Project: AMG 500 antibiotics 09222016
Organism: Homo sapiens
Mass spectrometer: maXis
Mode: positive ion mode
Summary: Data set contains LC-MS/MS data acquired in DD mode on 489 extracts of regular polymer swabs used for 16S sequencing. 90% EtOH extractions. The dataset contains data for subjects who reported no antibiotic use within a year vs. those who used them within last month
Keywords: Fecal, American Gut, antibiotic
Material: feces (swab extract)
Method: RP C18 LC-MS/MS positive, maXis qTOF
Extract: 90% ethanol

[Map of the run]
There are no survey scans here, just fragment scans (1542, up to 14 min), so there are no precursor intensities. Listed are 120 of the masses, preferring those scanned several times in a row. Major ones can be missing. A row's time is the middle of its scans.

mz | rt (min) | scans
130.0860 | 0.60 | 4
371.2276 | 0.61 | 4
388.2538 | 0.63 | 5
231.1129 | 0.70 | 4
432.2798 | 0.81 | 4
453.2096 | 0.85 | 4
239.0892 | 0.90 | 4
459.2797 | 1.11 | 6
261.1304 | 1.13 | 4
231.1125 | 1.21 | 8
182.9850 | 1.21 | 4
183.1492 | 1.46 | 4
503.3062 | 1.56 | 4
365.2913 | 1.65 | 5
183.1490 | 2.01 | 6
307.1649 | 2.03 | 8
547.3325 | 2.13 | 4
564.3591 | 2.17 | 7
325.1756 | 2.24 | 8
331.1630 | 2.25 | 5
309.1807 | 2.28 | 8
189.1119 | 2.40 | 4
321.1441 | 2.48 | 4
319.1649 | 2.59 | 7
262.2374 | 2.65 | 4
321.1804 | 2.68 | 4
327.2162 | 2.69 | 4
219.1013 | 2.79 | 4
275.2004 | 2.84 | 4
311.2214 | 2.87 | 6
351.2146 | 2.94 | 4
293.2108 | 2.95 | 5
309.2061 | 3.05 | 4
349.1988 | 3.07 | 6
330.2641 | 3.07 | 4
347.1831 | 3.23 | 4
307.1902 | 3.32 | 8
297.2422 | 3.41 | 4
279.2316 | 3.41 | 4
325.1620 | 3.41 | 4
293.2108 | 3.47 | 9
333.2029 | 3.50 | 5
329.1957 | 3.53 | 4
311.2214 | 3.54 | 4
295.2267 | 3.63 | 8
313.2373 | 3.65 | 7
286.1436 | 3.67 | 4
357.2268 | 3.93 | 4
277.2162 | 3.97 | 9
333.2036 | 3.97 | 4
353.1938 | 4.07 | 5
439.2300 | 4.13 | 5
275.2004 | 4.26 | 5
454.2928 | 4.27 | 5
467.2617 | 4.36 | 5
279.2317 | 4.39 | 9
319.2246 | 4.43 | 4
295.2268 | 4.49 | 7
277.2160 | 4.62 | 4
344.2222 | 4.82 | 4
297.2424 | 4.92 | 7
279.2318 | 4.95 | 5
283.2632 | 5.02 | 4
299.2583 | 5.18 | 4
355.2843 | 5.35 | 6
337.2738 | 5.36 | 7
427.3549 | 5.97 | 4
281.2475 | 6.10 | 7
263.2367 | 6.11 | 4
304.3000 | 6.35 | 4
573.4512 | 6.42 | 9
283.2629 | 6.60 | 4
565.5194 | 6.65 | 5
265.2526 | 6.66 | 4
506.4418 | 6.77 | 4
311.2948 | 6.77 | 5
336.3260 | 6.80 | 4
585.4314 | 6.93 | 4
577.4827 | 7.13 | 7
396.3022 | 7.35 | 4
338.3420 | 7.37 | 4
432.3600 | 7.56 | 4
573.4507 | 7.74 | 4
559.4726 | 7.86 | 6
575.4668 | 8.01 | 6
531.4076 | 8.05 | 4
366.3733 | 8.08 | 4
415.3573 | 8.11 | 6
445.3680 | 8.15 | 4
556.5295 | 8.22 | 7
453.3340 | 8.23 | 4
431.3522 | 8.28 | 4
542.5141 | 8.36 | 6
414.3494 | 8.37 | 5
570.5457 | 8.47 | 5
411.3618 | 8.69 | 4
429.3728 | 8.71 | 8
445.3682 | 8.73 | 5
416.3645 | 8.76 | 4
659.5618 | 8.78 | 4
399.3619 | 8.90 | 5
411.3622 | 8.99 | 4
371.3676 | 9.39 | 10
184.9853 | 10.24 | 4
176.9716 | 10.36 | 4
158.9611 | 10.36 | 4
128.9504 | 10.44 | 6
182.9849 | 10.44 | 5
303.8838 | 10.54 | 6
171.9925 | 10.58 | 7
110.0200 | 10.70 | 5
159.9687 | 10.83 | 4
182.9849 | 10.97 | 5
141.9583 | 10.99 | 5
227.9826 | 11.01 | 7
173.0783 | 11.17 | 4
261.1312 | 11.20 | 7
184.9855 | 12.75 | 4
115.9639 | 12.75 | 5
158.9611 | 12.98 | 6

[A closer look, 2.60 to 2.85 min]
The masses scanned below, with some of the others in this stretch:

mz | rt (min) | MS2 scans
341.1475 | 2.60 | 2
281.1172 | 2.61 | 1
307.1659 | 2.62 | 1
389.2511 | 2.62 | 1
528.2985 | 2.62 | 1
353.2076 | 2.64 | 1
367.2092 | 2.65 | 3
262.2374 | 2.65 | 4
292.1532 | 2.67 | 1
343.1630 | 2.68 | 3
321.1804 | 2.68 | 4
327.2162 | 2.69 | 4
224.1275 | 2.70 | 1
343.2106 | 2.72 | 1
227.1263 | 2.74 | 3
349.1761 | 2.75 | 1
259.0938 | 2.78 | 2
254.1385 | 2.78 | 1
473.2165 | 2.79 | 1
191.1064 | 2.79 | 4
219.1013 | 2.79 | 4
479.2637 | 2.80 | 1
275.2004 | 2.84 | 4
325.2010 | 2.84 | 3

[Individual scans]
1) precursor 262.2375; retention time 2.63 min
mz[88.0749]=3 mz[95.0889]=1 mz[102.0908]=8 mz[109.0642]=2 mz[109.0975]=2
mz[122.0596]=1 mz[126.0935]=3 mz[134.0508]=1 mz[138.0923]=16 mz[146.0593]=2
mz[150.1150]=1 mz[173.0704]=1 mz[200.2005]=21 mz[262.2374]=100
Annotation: Likely formula C14H31NO3 ([M+H]+, ion C14H32NO3+).
Peak assignments:
  88.0749: C4H10NO+
  102.0908: C5H12NO+
  109.0642: C7H9O+
  200.2005: C12H26NO+ loss of C2H6O2
  262.2374: precursor

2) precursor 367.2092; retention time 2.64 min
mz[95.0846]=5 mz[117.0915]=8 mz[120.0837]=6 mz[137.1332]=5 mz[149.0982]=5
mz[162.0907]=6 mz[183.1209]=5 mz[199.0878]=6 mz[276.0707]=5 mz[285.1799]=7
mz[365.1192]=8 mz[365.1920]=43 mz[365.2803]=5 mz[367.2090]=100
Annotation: Ion formula probably C20H31O6+. A better scan would help confirm this.

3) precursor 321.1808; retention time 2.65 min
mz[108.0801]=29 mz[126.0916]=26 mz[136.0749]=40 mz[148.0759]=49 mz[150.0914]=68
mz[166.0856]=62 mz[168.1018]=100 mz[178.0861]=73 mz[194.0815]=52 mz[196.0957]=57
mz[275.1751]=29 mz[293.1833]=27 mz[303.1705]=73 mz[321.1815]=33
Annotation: Likely formula C17H24N2O4 ([M+H]+, ion C17H25N2O4+).
Peak assignments:
  108.0801: C7H10N+
  126.0916: C7H12NO+
  136.0749: C8H10NO+
  148.0759: C9H10NO+
  150.0914: C9H12NO+
  166.0856: C9H12NO2+
  168.1018: C9H14NO2+
  178.0861: C10H12NO2+
  194.0815: C10H12NO3+
  196.0957: C10H14NO3+
  275.1751: C16H23N2O2+ loss of CH2O2
  303.1705: C17H23N2O3+ loss of H2O
  321.1815: precursor

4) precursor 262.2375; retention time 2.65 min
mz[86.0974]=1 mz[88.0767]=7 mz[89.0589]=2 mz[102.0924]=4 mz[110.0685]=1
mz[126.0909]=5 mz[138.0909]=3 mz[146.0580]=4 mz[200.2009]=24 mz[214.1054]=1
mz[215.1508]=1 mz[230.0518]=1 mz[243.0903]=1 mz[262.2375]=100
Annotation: Likely formula C14H31NO3 ([M+H]+, ion C14H32NO3+).
Peak assignments:
  126.0909: C7H12NO+
  200.2009: C12H26NO+ loss of C2H6O2
  262.2375: precursor

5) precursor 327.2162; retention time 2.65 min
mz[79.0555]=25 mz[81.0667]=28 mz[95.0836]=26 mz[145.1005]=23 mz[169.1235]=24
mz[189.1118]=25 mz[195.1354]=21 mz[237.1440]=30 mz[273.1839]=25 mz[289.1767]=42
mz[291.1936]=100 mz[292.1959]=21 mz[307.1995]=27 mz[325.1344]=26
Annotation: Composition C18H31O5+; not identified further. Much of the strong signal is not assigned to this ion.

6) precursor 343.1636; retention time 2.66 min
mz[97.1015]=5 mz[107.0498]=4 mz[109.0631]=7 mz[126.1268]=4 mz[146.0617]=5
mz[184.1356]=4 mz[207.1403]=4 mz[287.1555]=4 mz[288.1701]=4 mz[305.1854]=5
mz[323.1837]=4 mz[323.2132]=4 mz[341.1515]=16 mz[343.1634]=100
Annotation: Appears at about the same time as scan 3, and together they fit one molecule, C17H24N2O4, as [M+H]+ there and [M+Na]+ here. So this ion is probably C17H24N2NaO4+.

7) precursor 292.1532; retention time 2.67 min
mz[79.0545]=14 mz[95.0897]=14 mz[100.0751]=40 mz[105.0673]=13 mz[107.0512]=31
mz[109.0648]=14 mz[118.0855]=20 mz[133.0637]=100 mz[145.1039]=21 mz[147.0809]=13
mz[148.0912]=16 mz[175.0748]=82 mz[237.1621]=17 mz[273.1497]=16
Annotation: Likely formula C16H21NO4 ([M+H]+, ion C16H22NO4+).
Peak assignments:
  79.0545: C6H7+
  100.0751: C5H10NO+
  109.0648: C7H9O+
  118.0855: C5H12NO2+
  133.0637: C9H9O+
  147.0809: C10H11O+
  175.0748: C11H11O2+

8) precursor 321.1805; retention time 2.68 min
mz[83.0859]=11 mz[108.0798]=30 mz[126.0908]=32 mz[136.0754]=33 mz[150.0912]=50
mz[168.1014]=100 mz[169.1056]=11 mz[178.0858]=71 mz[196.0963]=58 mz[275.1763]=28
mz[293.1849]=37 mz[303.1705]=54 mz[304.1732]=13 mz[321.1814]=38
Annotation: Likely formula C17H24N2O4 ([M+H]+, ion C17H25N2O4+).
Peak assignments:
  83.0859: C6H11+
  108.0798: C7H10N+
  126.0908: C7H12NO+
  136.0754: C8H10NO+
  150.0912: C9H12NO+
  168.1014: C9H14NO2+
  178.0858: C10H12NO2+
  196.0963: C10H14NO3+
  293.1849: C16H25N2O3+ loss of CO
  303.1705: C17H23N2O3+ loss of H2O
  321.1814: precursor

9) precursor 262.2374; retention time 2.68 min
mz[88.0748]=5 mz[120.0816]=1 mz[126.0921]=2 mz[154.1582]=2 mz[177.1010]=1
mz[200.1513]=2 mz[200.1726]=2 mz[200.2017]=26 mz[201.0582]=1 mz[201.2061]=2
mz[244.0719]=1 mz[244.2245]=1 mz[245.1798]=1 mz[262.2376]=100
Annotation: Ion formula probably C14H32NO3+. A better scan would help confirm this.

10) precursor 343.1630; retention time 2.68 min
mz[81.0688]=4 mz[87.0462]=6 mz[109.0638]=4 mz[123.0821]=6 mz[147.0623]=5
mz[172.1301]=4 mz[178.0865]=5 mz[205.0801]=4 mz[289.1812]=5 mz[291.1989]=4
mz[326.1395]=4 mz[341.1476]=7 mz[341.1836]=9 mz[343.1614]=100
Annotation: Appears at about the same time as scan 3, and the two masses fit one molecule, C17H24N2O4, as [M+H]+ there and [M+Na]+ here. So this ion is probably C17H24N2NaO4+.

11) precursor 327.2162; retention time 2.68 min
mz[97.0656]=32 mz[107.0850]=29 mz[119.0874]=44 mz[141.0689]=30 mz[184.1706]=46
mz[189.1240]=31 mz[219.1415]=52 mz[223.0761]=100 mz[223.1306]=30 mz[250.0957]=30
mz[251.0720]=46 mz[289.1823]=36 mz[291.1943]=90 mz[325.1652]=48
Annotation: Ion formula probably C18H31O5+. Much of the strong signal is not assigned to this ion.

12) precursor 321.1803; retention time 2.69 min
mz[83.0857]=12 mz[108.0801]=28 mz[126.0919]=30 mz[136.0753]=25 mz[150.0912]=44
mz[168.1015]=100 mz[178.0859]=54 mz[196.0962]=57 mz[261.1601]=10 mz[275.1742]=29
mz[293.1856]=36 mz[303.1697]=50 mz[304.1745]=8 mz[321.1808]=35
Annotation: Likely formula C17H24N2O4 ([M+H]+, ion C17H25N2O4+).
Peak assignments:
  83.0857: C6H11+
  108.0801: C7H10N+
  126.0919: C7H12NO+
  136.0753: C8H10NO+
  150.0912: C9H12NO+
  168.1015: C9H14NO2+
  178.0859: C10H12NO2+
  196.0962: C10H14NO3+
  261.1601: C15H21N2O2+ loss of C2H4O2
  275.1742: C16H23N2O2+ loss of CH2O2
  293.1856: C16H25N2O3+ loss of CO
  303.1697: C17H23N2O3+ loss of H2O
  321.1808: precursor

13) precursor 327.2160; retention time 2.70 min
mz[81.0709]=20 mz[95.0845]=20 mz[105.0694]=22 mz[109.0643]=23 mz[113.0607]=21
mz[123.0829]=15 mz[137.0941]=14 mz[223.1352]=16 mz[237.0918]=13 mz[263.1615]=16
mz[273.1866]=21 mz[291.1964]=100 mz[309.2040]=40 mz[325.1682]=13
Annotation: Ion formula probably C18H31O5+.

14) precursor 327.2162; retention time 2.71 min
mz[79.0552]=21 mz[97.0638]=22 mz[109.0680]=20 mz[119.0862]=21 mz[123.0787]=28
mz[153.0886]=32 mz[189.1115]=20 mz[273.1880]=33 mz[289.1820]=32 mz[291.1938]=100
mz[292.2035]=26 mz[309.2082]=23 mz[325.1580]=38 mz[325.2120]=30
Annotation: Ion formula probably C18H31O5+.

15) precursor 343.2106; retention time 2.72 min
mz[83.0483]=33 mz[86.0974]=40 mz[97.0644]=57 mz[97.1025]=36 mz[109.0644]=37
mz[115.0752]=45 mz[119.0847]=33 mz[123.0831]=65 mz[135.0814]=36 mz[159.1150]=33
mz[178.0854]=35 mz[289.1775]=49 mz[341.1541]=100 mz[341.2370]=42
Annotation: Precursor loses 3 H2O to 289.1775. Fragments with one fitting formula: 119.0847 C9H11+, 115.0752 C6H11O2+, 109.0644 C7H9O+, 97.0644 C6H9O+.

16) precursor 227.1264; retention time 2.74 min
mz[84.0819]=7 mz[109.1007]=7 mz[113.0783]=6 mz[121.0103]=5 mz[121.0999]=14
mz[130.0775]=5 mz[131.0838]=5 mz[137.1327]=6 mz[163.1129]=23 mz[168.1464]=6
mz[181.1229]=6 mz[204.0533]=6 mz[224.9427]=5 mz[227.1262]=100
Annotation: Fragments with one fitting formula: 137.1327 C10H17+, 109.1007 C8H13+.

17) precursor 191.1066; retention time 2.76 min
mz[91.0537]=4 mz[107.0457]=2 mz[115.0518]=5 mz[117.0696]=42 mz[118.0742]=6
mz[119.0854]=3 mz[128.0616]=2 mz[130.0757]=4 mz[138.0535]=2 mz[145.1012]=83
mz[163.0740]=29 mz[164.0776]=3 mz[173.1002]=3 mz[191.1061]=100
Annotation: Composition C12H15O2+; not identified further. A better scan would help confirm this.
Peak assignments:
  91.0537: C7H7+
  117.0696: C9H9+ loss of C3H6O2
  145.1012: C11H13+ loss of CH2O2
  163.0740: C10H11O2+ loss of C2H4
  191.1061: precursor

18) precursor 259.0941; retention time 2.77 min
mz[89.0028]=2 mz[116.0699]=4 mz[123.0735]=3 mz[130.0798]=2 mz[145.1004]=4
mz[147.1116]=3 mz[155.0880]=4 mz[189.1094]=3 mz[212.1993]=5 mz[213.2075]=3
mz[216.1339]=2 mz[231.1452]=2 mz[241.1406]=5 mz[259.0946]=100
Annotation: Composition C13H16NaO4+; not identified further. Another ion of the same compound would help confirm this.

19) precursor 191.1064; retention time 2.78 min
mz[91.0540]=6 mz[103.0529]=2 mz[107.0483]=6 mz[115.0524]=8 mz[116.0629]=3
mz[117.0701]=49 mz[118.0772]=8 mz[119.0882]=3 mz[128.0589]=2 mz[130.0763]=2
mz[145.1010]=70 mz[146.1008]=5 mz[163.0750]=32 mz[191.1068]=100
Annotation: Likely formula C12H14O2 ([M+H]+, ion C12H15O2+).
Peak assignments:
  91.0540: C7H7+
  107.0483: C7H7O+ loss of C5H8O
  117.0701: C9H9+ loss of C3H6O2
  118.0772: C9H10+•
  145.1010: C11H13+ loss of CH2O2
  163.0750: C10H11O2+ loss of C2H4
  191.1068: precursor

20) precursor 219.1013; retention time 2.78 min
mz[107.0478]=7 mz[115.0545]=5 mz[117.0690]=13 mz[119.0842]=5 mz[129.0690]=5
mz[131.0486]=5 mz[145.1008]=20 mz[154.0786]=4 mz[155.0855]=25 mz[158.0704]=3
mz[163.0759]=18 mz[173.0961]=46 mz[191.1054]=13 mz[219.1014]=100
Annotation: Composition C13H15O3+; not identified further.
Peak assignments:
  115.0545: C9H7+
  117.0690: C9H9+
  129.0690: C10H9+ loss of C3H6O3
  131.0486: C9H7O+ loss of C4H8O2
  145.1008: C11H13+ loss of C2H2O3
  155.0855: C12H11+ loss of CH2O2 + H2O
  163.0759: C10H11O2+ loss of C3H4O
  173.0961: C12H13O+ loss of CH2O2
  191.1054: C12H15O2+ loss of CO
  219.1014: precursor

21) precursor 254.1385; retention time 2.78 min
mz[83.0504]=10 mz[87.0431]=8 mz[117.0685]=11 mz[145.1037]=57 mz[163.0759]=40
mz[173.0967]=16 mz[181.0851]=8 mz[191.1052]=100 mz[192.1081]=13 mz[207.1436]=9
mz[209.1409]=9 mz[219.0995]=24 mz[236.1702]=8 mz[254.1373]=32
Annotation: Ion formula probably C13H20NO4+. Another ion of the same compound would help confirm this.

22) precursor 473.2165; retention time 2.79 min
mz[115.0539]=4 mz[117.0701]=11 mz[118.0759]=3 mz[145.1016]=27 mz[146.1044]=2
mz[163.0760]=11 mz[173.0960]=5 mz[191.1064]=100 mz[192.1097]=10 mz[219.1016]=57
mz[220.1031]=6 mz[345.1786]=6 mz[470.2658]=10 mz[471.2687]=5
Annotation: Composition C26H33O8+; not identified further. Likely class: Phenylpropanoic acids.
Peak assignments:
  117.0701: C9H9+
  145.1016: C11H13+
  173.0960: C12H13O+
  191.1064: C12H15O2+
  219.1016: C13H15O3+

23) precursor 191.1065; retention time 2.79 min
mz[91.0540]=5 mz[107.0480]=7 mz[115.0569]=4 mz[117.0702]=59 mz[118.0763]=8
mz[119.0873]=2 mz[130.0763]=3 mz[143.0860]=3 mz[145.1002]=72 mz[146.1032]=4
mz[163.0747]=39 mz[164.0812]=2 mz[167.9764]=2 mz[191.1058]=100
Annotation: Likely formula C12H14O2 ([M+H]+, ion C12H15O2+).
Peak assignments:
  91.0540: C7H7+
  107.0480: C7H7O+ loss of C5H8O
  117.0702: C9H9+ loss of C3H6O2
  145.1002: C11H13+ loss of CH2O2
  163.0747: C10H11O2+ loss of C2H4
  191.1058: precursor

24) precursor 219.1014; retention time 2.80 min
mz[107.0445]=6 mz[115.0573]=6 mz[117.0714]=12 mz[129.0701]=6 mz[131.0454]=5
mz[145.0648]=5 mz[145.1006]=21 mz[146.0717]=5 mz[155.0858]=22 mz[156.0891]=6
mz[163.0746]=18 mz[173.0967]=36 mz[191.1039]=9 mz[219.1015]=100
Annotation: Composition C13H15O3+; not identified further. A better scan would help confirm this.

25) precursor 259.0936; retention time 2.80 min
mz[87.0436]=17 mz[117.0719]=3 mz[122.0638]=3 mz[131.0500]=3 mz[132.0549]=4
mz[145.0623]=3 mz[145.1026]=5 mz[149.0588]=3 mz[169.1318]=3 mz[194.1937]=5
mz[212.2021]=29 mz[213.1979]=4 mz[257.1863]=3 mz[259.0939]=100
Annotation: Ion formula probably C13H16NaO4+. Another ion of the same compound would help confirm this.

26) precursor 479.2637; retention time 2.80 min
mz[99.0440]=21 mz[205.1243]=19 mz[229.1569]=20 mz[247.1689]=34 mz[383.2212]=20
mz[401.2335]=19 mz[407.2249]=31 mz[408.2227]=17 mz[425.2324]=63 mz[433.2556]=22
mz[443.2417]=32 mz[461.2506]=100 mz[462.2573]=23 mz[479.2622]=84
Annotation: Composition C26H39O8+; not identified further.
Peak assignments:
  99.0440: C5H7O2+
  247.1689: C16H23O2+
  383.2212: C24H31O4+
  425.2324: C26H33O5+ loss of 3 H2O
  433.2556: C25H37O6+ loss of CH2O2
  443.2417: C26H35O6+ loss of 2 H2O
  461.2506: C26H37O7+ loss of H2O
  479.2622: precursor

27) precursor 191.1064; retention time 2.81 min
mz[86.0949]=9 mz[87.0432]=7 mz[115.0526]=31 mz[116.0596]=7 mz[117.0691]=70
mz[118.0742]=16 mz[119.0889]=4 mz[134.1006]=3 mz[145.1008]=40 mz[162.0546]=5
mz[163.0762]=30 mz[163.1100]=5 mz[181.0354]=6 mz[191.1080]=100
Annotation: Precursor loses CH2O2 to 145.1008. Fragments with one fitting formula: 145.1008 C11H13+, 117.0691 C9H9+, 87.0432 C4H7O2+.

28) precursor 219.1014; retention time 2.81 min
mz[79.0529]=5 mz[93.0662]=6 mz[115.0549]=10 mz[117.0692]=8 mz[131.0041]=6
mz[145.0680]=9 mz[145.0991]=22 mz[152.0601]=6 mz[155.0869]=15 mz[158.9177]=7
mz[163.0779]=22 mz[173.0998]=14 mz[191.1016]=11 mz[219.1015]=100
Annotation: Composition C13H15O3+; not identified further.

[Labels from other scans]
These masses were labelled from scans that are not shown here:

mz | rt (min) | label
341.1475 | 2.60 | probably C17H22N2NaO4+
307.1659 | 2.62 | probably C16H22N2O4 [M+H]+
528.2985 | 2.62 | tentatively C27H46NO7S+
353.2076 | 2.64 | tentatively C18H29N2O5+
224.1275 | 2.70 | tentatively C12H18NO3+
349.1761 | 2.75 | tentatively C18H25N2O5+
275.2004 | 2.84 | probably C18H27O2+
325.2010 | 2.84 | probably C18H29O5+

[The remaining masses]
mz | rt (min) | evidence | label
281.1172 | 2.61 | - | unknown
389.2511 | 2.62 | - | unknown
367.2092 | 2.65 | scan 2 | tentatively C20H31O6+
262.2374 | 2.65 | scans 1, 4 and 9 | probably C14H31NO3 [M+H]+
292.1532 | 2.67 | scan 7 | probably C16H21NO4 [M+H]+
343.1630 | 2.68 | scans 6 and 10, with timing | probably [M+Na]+ of the molecule that gives 321.1804 (C17H24N2O4)
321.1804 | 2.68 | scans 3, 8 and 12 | probably C17H24N2O4 [M+H]+
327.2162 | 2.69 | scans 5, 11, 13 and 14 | probably C18H31O5+ (the spectrum may be mixed)
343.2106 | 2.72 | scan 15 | unknown
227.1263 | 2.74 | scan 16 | unknown
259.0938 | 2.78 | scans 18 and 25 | probably C13H16NaO4+
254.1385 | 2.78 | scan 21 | tentatively C13H20NO4+
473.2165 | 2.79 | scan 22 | C26H33O8+
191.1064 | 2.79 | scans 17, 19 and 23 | probably C12H14O2 [M+H]+
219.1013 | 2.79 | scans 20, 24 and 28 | C13H15O3+
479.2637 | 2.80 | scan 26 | C26H39O8+

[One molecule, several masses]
- At 2.68 min, 2 masses probably come from one molecule, C17H24N2O4: 321.1804 [M+H]+ and 343.1630 [M+Na]+.